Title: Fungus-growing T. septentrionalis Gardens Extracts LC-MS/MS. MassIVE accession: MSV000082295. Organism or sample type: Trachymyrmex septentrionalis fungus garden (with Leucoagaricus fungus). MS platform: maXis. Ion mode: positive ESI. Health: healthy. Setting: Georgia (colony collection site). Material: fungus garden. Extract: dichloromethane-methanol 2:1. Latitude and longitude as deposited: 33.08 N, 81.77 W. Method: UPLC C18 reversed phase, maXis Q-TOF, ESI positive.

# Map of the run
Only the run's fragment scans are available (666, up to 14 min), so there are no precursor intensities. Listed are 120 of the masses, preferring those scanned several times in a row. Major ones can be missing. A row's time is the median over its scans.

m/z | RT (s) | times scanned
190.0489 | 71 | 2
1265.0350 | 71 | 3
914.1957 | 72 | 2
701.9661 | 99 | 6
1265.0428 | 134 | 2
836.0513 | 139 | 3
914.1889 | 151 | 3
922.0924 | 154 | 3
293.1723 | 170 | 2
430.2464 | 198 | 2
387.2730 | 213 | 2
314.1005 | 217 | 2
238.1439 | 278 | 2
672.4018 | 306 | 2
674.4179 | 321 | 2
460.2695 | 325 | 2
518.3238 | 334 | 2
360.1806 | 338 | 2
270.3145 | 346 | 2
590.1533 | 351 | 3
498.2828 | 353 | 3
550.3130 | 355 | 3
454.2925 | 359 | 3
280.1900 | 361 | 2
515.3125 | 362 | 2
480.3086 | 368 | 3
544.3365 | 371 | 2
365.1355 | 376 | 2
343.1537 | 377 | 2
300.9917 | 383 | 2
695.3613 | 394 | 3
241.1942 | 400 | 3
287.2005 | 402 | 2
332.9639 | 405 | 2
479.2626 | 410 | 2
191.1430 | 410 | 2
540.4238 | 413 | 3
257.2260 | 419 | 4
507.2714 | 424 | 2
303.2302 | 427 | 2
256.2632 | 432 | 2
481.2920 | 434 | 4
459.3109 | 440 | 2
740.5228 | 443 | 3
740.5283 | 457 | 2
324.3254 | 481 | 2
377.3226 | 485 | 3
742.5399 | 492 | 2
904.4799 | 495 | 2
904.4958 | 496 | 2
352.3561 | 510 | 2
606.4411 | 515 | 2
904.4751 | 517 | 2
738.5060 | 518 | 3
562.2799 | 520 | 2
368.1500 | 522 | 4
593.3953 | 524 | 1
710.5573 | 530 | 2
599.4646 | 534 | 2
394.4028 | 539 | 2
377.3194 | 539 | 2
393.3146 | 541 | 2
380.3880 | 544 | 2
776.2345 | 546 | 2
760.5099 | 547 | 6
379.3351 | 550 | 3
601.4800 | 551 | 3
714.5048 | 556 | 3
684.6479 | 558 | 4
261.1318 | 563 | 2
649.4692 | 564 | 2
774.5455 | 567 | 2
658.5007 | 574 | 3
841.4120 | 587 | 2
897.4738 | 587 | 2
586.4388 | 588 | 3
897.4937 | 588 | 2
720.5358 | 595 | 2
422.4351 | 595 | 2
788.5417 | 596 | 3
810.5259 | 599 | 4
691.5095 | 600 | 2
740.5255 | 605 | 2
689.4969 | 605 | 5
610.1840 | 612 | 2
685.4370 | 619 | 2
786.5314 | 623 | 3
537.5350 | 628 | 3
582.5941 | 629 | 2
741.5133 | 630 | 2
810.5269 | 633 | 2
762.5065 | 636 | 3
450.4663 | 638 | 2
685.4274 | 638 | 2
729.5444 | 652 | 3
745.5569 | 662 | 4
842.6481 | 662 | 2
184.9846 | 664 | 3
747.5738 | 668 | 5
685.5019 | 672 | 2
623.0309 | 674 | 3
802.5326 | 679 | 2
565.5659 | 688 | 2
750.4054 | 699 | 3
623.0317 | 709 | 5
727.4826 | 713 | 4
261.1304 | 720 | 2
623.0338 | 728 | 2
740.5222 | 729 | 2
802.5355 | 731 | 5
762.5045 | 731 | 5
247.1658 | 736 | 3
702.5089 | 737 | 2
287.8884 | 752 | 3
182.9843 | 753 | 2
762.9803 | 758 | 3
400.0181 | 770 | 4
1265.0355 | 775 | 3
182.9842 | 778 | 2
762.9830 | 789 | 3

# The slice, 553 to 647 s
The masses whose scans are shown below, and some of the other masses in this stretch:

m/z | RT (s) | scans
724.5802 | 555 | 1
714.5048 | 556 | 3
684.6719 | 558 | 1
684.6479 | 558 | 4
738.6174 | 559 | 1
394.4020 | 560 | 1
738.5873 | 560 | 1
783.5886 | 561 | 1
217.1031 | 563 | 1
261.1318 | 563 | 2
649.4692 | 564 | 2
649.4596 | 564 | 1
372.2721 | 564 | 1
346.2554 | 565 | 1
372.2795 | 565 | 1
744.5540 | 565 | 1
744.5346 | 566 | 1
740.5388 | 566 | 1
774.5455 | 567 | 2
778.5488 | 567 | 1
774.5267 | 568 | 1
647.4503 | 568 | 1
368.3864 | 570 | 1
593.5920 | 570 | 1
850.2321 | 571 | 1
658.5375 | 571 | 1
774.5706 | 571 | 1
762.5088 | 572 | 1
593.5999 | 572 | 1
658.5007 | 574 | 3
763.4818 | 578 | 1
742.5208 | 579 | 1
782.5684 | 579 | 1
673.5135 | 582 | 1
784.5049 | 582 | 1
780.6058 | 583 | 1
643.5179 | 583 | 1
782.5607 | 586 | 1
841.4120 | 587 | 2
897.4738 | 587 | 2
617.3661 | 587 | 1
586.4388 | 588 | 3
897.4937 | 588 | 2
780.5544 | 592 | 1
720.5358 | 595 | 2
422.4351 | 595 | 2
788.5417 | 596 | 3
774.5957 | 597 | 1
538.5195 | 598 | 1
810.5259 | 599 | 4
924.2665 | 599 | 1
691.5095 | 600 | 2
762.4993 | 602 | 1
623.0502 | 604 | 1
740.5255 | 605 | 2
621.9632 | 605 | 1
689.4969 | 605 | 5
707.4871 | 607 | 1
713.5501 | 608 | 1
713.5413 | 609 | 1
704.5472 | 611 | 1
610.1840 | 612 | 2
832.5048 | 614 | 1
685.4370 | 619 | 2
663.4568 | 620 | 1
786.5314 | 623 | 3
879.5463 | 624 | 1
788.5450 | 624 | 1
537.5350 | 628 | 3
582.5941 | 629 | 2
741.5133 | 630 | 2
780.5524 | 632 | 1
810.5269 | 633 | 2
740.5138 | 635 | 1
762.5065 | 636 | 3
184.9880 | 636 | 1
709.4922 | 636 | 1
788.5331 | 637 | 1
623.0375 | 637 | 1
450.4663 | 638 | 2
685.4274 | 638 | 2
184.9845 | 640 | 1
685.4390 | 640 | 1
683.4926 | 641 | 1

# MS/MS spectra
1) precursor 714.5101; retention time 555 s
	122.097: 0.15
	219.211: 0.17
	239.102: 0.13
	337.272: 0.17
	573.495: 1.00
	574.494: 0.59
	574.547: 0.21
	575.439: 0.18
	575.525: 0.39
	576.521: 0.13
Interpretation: Tentative composition C39H73NO8P+. A better scan would help confirm this.

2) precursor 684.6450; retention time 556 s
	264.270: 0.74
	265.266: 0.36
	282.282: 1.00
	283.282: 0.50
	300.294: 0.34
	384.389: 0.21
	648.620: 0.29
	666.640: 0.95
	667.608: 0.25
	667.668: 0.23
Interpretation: Tentative composition C42H86NO5+.

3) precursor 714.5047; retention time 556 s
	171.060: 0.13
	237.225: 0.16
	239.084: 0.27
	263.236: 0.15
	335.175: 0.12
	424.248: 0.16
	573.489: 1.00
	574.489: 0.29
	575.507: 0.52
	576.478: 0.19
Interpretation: Level 3: PE 34:3 | C39H72NO8P | [M+H]+.
Assigned peaks:
576.478 C32H67NO5P+
575.507 C37H67O4+
573.489 C37H65O4+
424.248 C19H39NO7P+
335.175 C19H28O3P+
263.236 C18H31O+

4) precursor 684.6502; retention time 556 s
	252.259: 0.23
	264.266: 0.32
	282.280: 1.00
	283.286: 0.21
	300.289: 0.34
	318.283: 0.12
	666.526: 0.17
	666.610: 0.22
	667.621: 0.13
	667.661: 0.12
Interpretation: Likely the lipid Cer 42:0;O4 (C42H85NO5, [M+H]+). Confidence 0.75.
Assigned peaks:
667.621 C42H83O5+ (loss of NH3)
300.289 C18H38NO2+
282.280 C18H36NO+

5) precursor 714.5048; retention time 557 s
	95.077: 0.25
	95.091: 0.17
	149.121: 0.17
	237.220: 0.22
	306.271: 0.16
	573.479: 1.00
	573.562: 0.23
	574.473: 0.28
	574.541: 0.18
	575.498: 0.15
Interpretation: Likely the lipid PE 34:3 (C39H72NO8P, [M+H]+). Confidence 0.75.
Assigned peaks:
237.220 C16H29O+
149.121 C10H15N+•

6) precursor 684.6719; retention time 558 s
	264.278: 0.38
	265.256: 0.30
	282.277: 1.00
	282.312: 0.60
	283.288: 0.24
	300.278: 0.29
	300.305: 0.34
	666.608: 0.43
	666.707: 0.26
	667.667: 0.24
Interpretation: No formula scored well. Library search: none.

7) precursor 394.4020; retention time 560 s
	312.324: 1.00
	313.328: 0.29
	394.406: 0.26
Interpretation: Tentative composition C26H52NO+. A better scan would help confirm this. Confidence 0.81.
Assigned peaks:
394.406 C26H52NO+ precursor
312.324 C20H42NO+ (loss of C6H10)

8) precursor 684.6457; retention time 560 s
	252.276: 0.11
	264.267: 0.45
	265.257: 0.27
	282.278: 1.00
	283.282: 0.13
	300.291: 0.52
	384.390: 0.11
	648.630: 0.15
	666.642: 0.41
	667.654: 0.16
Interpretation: Ion C42H86NO5+, likely [M+H]+ of C42H85NO5; structure open. A better scan would help confirm this. Confidence 0.92.
Assigned peaks:
666.642 C42H84NO4+ (loss of H2O)
648.630 C42H82NO3+ (loss of 2 H2O)
300.291 C18H38NO2+
282.278 C18H36NO+

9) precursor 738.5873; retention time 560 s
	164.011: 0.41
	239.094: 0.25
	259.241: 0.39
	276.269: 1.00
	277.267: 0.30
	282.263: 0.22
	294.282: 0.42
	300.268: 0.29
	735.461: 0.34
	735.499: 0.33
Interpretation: Tentative composition C43H80NO8+. Much of the strong signal is not assigned to this ion.

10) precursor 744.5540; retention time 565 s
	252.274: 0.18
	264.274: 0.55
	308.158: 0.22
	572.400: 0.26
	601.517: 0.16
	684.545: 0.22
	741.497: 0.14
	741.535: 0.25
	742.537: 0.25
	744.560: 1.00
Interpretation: Tentative composition C41H79NO8P+.

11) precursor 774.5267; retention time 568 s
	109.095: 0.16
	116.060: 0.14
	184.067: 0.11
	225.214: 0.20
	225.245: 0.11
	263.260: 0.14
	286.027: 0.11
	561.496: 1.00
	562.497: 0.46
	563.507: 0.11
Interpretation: Tentative composition C41H77NO10P+. Confidence 0.58.

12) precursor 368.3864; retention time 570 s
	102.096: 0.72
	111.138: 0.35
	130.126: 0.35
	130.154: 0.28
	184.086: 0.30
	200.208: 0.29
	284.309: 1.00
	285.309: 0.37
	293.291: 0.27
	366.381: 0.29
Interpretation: Ion formula C24H50NO+; adduct and structure open. A better scan would help confirm this.

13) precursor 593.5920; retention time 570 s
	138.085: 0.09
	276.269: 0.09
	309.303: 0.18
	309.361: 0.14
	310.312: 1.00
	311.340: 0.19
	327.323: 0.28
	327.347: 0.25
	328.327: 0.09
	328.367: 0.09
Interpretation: Tentatively CCCCCCCCCCCCCCCCCC(=O)NCCNC(=O)CCCCCCCCCCCCCCCCC or a related isomer (C38H76N2O2, [M+H]+). A better scan would help confirm this. Confidence 0.56.
Assigned peaks:
327.323 C21H43O2+
310.312 C20H40NO+
276.269 C19H34N+

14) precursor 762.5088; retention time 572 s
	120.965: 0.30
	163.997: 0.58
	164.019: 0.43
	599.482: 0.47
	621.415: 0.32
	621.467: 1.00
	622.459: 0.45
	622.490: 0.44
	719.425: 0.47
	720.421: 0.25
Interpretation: A weak lead: PE 36:4, C41H74NO8P, [M+Na]+. A better scan would help confirm this. Confidence 0.67.
Assigned peaks:
622.490 C35H70NNaO4P+

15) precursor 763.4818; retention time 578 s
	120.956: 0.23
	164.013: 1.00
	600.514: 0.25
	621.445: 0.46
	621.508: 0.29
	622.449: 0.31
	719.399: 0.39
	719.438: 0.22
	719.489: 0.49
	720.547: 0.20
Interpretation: Losses from the precursor: CO2 to 719.489. No formula scored well. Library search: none.

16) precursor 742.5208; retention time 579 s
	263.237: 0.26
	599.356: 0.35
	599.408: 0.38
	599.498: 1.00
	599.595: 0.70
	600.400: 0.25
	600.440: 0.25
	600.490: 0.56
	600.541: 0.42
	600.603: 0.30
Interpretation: No formula scored well. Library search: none.

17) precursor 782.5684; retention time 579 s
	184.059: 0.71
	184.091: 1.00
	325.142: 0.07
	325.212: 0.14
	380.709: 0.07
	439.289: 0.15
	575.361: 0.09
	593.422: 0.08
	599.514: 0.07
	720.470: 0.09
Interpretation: Tentative composition C44H81NO8P+. Much of the strong signal is not assigned to this ion.

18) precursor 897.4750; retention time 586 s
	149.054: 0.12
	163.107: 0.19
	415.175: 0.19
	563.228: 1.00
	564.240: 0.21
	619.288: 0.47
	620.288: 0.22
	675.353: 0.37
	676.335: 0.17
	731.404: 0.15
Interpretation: Tentative composition C53H69O12+. Confidence 0.57.
Assigned peaks:
731.404 C40H59O12+
676.335 C43H48O7+•
675.353 C40H51O9+
619.288 C36H43O9+
564.240 C32H36O9+•
563.228 C32H35O9+
415.175 C23H27O7+
Ranked candidates for C53H68O12 [M+H]+:
14% CC(C)(C)c1cc(CCC(=O)OCC(COC(=O)CCc2ccc(O)cc2)(COC(=O)CCc2ccc(O)cc2)COC(=O)CCc2cc(C(C)(C)C)c(O)c(C(C)(C)C)c2)ccc1O (in silico)
86% none of these

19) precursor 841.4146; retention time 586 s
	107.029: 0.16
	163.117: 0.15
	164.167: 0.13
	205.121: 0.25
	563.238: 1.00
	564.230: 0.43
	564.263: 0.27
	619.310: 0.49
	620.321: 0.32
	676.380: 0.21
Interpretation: Tentative composition C49H61O12+. A better scan would help confirm this.

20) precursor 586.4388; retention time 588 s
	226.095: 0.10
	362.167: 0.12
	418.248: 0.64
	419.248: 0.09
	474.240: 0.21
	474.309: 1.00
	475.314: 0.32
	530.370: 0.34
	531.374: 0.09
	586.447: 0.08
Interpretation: Tentative composition C36H61NO3P+. A better scan would help confirm this.

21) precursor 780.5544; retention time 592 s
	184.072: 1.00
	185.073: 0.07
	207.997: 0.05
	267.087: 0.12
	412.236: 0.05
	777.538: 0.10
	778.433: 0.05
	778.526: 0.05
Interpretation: Lipid: PC 36:5 (C44H78NO8P, [M+H]+). Sum composition; the individual chains are not resolved.
Assigned peaks:
184.072 C5H15NO4P+

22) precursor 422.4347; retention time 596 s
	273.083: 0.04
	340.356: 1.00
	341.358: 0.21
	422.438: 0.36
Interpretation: Tentative composition C28H56NO+. A better scan would help confirm this. Confidence 0.68.
Assigned peaks:
422.438 C28H56NO+ precursor
340.356 C22H46NO+ (loss of C6H10)

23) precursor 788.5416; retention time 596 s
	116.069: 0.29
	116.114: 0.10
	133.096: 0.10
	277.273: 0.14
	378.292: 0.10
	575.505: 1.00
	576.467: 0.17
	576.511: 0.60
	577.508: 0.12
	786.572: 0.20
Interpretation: Ion formula C42H79NO10P+; adduct and structure open. Confidence 0.99. Likely class: Glycerophospholipids.
Assigned peaks:
575.505 C37H67O4+

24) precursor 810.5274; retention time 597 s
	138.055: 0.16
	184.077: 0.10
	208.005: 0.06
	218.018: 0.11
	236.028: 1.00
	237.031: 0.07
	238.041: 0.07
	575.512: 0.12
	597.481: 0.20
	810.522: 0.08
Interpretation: Tentative composition C42H78NNaO10P+. Confidence 0.69. Likely class: Glycerophospholipids.
Assigned peaks:
810.522 C42H78NNaO10P+ precursor
218.018 C5H10NNaO5P+
184.077 C12H10NO+
138.055 C7H8NO2+

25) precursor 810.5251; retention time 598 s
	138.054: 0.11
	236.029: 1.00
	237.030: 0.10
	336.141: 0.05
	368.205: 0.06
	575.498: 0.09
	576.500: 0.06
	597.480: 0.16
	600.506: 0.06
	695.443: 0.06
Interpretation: Tentative composition C42H78NNaO10P+. Confidence 0.69.
Assigned peaks:
600.506 C33H72NNaO4P+
236.029 C5H12NNaO6P+

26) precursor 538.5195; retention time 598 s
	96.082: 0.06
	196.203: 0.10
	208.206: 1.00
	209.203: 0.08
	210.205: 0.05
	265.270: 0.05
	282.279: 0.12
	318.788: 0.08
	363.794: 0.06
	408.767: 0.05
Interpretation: A weak lead: Cer 34:1;O2, C34H67NO3, [M+H]+. Confidence 0.58.
Assigned peaks:
282.279 C18H36NO+
208.206 C14H26N+
96.082 C6H10N+

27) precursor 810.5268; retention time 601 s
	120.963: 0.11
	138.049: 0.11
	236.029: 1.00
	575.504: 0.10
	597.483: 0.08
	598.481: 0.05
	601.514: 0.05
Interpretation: Ion C42H78NNaO10P+, likely [M+Na]+ of C42H78NO10P; structure open. Confidence 0.88. Likely class: Glycerophospholipids.
Assigned peaks:
236.029 C5H12NNaO6P+
Ranked candidates for C42H78NO10P [M+Na]+:
46% CCCCCC=CCC=CCCCCCCCC(=O)OC(COC(=O)CCCCCCCCCCCCCCC)COP(=O)(O)OCCNC(C)C(=O)O
54% none of these

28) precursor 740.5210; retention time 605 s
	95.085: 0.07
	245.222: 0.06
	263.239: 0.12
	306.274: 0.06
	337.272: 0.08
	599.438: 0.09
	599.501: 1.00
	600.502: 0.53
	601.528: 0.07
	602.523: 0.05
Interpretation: phosphatidylethanolamine; PE 36:4; C41H74NO8P; [M+H]+. Only the total of carbons and double bonds is known.
Assigned peaks:
600.502 C38H66NO4+
599.501 C39H67O4+
337.272 C21H37O3+
263.239 C18H31O+
95.085 C7H11+

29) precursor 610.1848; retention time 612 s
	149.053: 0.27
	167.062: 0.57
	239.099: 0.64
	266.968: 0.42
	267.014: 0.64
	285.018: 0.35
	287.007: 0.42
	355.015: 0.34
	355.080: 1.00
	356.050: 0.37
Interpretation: Reads as siloxane background ion. A better scan would help confirm this. Confidence 0.93.

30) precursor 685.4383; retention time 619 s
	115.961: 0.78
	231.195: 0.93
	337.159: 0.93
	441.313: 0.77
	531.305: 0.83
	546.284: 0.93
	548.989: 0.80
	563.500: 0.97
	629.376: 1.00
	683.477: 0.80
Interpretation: Ion formula C42H63NaO4P+; adduct and structure open. This ion alone may not settle the call.

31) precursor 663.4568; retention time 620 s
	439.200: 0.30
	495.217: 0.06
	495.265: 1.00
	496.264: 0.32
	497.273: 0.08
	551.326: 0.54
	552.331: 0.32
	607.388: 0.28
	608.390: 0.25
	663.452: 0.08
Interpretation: [M+H]+ of C42H63O4P, probably Tris(2,4-di-tert-butylphenyl)phosphate, CC(C)(C)c1ccc(OP(=O)(Oc2ccc(C(C)(C)C)cc2C(C)(C)C)Oc2ccc(C(C)(C)C)cc2C(C)(C)C)c(C(C)(C)C)c1. Confidence 0.81. Likely class: Organic phosphoric acids and derivatives.
Assigned peaks:
663.452 C42H64O4P+ precursor
607.388 C38H56O4P+ (loss of C4H8)
551.326 C34H48O4P+
495.265 C30H40O4P+
Ranked candidates for C42H63O4P [M+H]+:
81% Tris(2,4-di-tert-butylphenyl)phosphate, CC(C)(C)c1ccc(OP(=O)(Oc2ccc(C(C)(C)C)cc2C(C)(C)C)Oc2ccc(C(C)(C)C)cc2C(C)(C)C)c(C(C)(C)C)c1
19% none of these

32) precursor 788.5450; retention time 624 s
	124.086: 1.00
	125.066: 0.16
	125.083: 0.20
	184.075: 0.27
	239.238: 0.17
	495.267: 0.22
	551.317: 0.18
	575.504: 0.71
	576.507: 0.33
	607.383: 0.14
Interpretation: Tentative composition C42H79NO10P+. Confidence 0.84. Likely class: Glycerophospholipids.
Assigned peaks:
575.504 C37H67O4+
239.238 C16H31O+
184.075 C12H10NO+

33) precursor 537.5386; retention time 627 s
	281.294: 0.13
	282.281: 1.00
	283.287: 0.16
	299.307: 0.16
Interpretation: Tentatively N-[2-(hexadecanoylamino)ethyl]hexadecanamide, CCCCCCCCCCCCCCCC(=O)NCCNC(=O)CCCCCCCCCCCCCCC or a related isomer (C34H68N2O2, [M+H]+). Confidence 0.67. Likely class: Fatty Acyls.
Assigned peaks:
299.307 C18H39N2O+
282.281 C18H36NO+
281.294 C18H37N2+

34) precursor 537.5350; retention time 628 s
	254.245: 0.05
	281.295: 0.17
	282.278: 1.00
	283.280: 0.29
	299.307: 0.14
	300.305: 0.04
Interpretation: Ion C34H69N2O2+, likely [M+H]+ of C34H68N2O2; structure open. A better scan would help confirm this. Confidence 0.93.
Assigned peaks:
299.307 C18H39N2O+
282.278 C18H36NO+
281.295 C18H37N2+
Ranked candidates for C34H68N2O2 [M+H]+:
45% N-[2-(hexadecanoylamino)ethyl]hexadecanamide, CCCCCCCCCCCCCCCC(=O)NCCNC(=O)CCCCCCCCCCCCCCC
55% none of these

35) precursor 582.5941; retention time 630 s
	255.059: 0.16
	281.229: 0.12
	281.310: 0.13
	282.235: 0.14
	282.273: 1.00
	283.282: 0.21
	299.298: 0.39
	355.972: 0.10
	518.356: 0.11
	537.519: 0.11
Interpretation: Tentative composition C36H76N3O2+. A better scan would help confirm this. Much of the strong signal is not assigned to this ion.

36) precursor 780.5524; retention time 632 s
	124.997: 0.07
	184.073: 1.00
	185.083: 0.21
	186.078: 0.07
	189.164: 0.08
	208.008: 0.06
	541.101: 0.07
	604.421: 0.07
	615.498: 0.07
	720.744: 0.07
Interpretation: PC 36:5, C44H78NO8P, [M+H]+; phosphatidylcholine by its class-specific fragments. Only the total of carbons and double bonds is known.
Assigned peaks:
615.498 C39H67O5+
189.164 C14H21+
185.083 C12H11NO+•
184.073 C5H15NO4P+

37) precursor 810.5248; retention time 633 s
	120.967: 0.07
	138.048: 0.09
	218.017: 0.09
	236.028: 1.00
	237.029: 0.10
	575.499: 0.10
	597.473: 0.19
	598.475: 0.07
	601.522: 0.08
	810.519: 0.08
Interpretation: Ion C42H78NNaO10P+, likely [M+Na]+ of C42H78NO10P; structure open. Confidence 0.90. Likely class: Glycerophospholipids.
Assigned peaks:
810.519 C42H78NNaO10P+ precursor
236.028 C5H12NNaO6P+

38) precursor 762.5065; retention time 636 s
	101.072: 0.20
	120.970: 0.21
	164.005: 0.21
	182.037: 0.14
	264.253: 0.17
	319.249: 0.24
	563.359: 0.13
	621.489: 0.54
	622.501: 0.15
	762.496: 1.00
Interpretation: Losses from the precursor: C2H8NO4P to 621.489. Small ions: 101.072 C4H9N2O+. No formula scored well. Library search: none.

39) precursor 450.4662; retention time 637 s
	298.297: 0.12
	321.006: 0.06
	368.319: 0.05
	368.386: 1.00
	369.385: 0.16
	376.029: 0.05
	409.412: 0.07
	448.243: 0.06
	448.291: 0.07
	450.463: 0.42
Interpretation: Tentative composition C30H60NO+. A better scan would help confirm this.

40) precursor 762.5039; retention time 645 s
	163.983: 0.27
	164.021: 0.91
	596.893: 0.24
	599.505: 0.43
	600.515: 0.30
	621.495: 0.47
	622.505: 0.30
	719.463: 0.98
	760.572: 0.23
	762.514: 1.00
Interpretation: Tentative composition C41H74NNaO8P+.

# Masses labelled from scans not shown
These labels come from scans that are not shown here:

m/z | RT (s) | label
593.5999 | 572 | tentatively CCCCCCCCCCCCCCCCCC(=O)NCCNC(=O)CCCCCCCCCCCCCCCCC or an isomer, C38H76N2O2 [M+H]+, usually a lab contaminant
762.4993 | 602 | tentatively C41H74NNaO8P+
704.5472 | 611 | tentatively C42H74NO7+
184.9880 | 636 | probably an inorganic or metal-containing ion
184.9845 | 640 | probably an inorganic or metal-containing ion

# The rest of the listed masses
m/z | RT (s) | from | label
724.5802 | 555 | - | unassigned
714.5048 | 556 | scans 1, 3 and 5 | PE 34:3, C39H72NO8P [M+H]+
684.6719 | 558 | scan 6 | unassigned
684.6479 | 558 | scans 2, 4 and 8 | likely Cer 42:0;O4, C42H85NO5 [M+H]+
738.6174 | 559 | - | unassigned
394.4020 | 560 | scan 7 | tentatively C26H52NO+
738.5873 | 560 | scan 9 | tentatively C43H80NO8+ (the spectrum may be mixed)
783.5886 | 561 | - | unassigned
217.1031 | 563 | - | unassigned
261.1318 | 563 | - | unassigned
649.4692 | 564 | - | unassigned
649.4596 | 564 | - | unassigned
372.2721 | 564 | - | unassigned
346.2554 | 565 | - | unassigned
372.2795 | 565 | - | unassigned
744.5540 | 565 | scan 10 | tentatively C41H79NO8P+
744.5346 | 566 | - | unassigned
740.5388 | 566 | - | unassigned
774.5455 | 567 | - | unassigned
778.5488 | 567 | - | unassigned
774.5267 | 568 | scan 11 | tentatively C41H77NO10P+
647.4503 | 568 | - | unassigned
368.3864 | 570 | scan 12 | probably C24H50NO+
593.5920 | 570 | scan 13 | tentatively CCCCCCCCCCCCCCCCCC(=O)NCCNC(=O)CCCCCCCCCCCCCCCCC or an isomer, C38H76N2O2 [M+H]+, usually a lab contaminant
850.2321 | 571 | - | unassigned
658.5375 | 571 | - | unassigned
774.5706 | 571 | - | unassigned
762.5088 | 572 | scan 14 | tentatively PE 36:4, C41H74NO8P [M+Na]+
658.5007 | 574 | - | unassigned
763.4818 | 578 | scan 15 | unassigned
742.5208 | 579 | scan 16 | unassigned
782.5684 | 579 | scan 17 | tentatively C44H81NO8P+ (the spectrum may be mixed)
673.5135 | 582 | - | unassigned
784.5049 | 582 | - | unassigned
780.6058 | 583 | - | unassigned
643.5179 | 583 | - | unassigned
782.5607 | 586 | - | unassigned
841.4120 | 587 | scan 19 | tentatively C49H61O12+
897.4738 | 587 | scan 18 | tentatively C53H69O12+
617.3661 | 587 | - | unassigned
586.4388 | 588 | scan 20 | tentatively C36H61NO3P+
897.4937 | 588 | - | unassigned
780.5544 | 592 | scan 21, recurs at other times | PC 36:5, C44H78NO8P [M+H]+ (perhaps background, or a peak's tail)
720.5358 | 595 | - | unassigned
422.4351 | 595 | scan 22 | tentatively C28H56NO+
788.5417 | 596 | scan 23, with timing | probably [M+H]+ of the molecule that gives 810.5259 (C42H78NO10P)
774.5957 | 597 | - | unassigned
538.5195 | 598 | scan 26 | tentatively Cer 34:1;O2, C34H67NO3 [M+H]+
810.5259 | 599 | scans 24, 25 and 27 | probably C42H78NO10P [M+Na]+
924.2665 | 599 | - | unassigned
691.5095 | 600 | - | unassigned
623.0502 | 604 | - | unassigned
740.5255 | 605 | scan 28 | PE 36:4, C41H74NO8P [M+H]+
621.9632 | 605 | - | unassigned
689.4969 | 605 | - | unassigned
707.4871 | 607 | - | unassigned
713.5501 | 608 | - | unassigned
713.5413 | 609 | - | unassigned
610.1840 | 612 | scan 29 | probably a siloxane background ion
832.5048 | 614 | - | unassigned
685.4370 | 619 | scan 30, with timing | probably [M+Na]+ of the molecule that gives 663.4568 (likely Tris(2,4-di-tert-butylphenyl)phosphate), usually a lab contaminant
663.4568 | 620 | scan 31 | likely Tris(2,4-di-tert-butylphenyl)phosphate, C42H63O4P [M+H]+, usually a lab contaminant
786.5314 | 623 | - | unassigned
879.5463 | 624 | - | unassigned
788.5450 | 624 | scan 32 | tentatively C42H79NO10P+
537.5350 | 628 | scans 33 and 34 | tentatively N-[2-(hexadecanoylamino)ethyl]hexadecanamide or an isomer, C34H68N2O2 [M+H]+, usually a lab contaminant
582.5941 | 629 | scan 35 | tentatively C36H76N3O2+ (the spectrum may be mixed)
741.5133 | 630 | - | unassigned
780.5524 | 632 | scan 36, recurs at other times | PC 36:5, C44H78NO8P [M+H]+ (perhaps background, or a peak's tail)
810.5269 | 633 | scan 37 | probably C42H78NO10P [M+Na]+
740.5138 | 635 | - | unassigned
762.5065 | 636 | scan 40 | tentatively C41H74NNaO8P+
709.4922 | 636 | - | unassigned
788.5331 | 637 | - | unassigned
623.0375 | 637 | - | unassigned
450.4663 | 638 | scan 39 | tentatively C30H60NO+
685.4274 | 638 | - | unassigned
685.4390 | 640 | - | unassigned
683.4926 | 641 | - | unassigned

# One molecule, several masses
- At 599 s, 2 masses probably come from one molecule, C42H78NO10P: 810.5259 [M+Na]+ and 788.5417 [M+H]+.
- At 620 s, 2 masses probably come from one molecule, likely Tris(2,4-di-tert-butylphenyl)phosphate (C42H63O4P), usually a lab contaminant: 663.4568 [M+H]+ and 685.4370 [M+Na]+.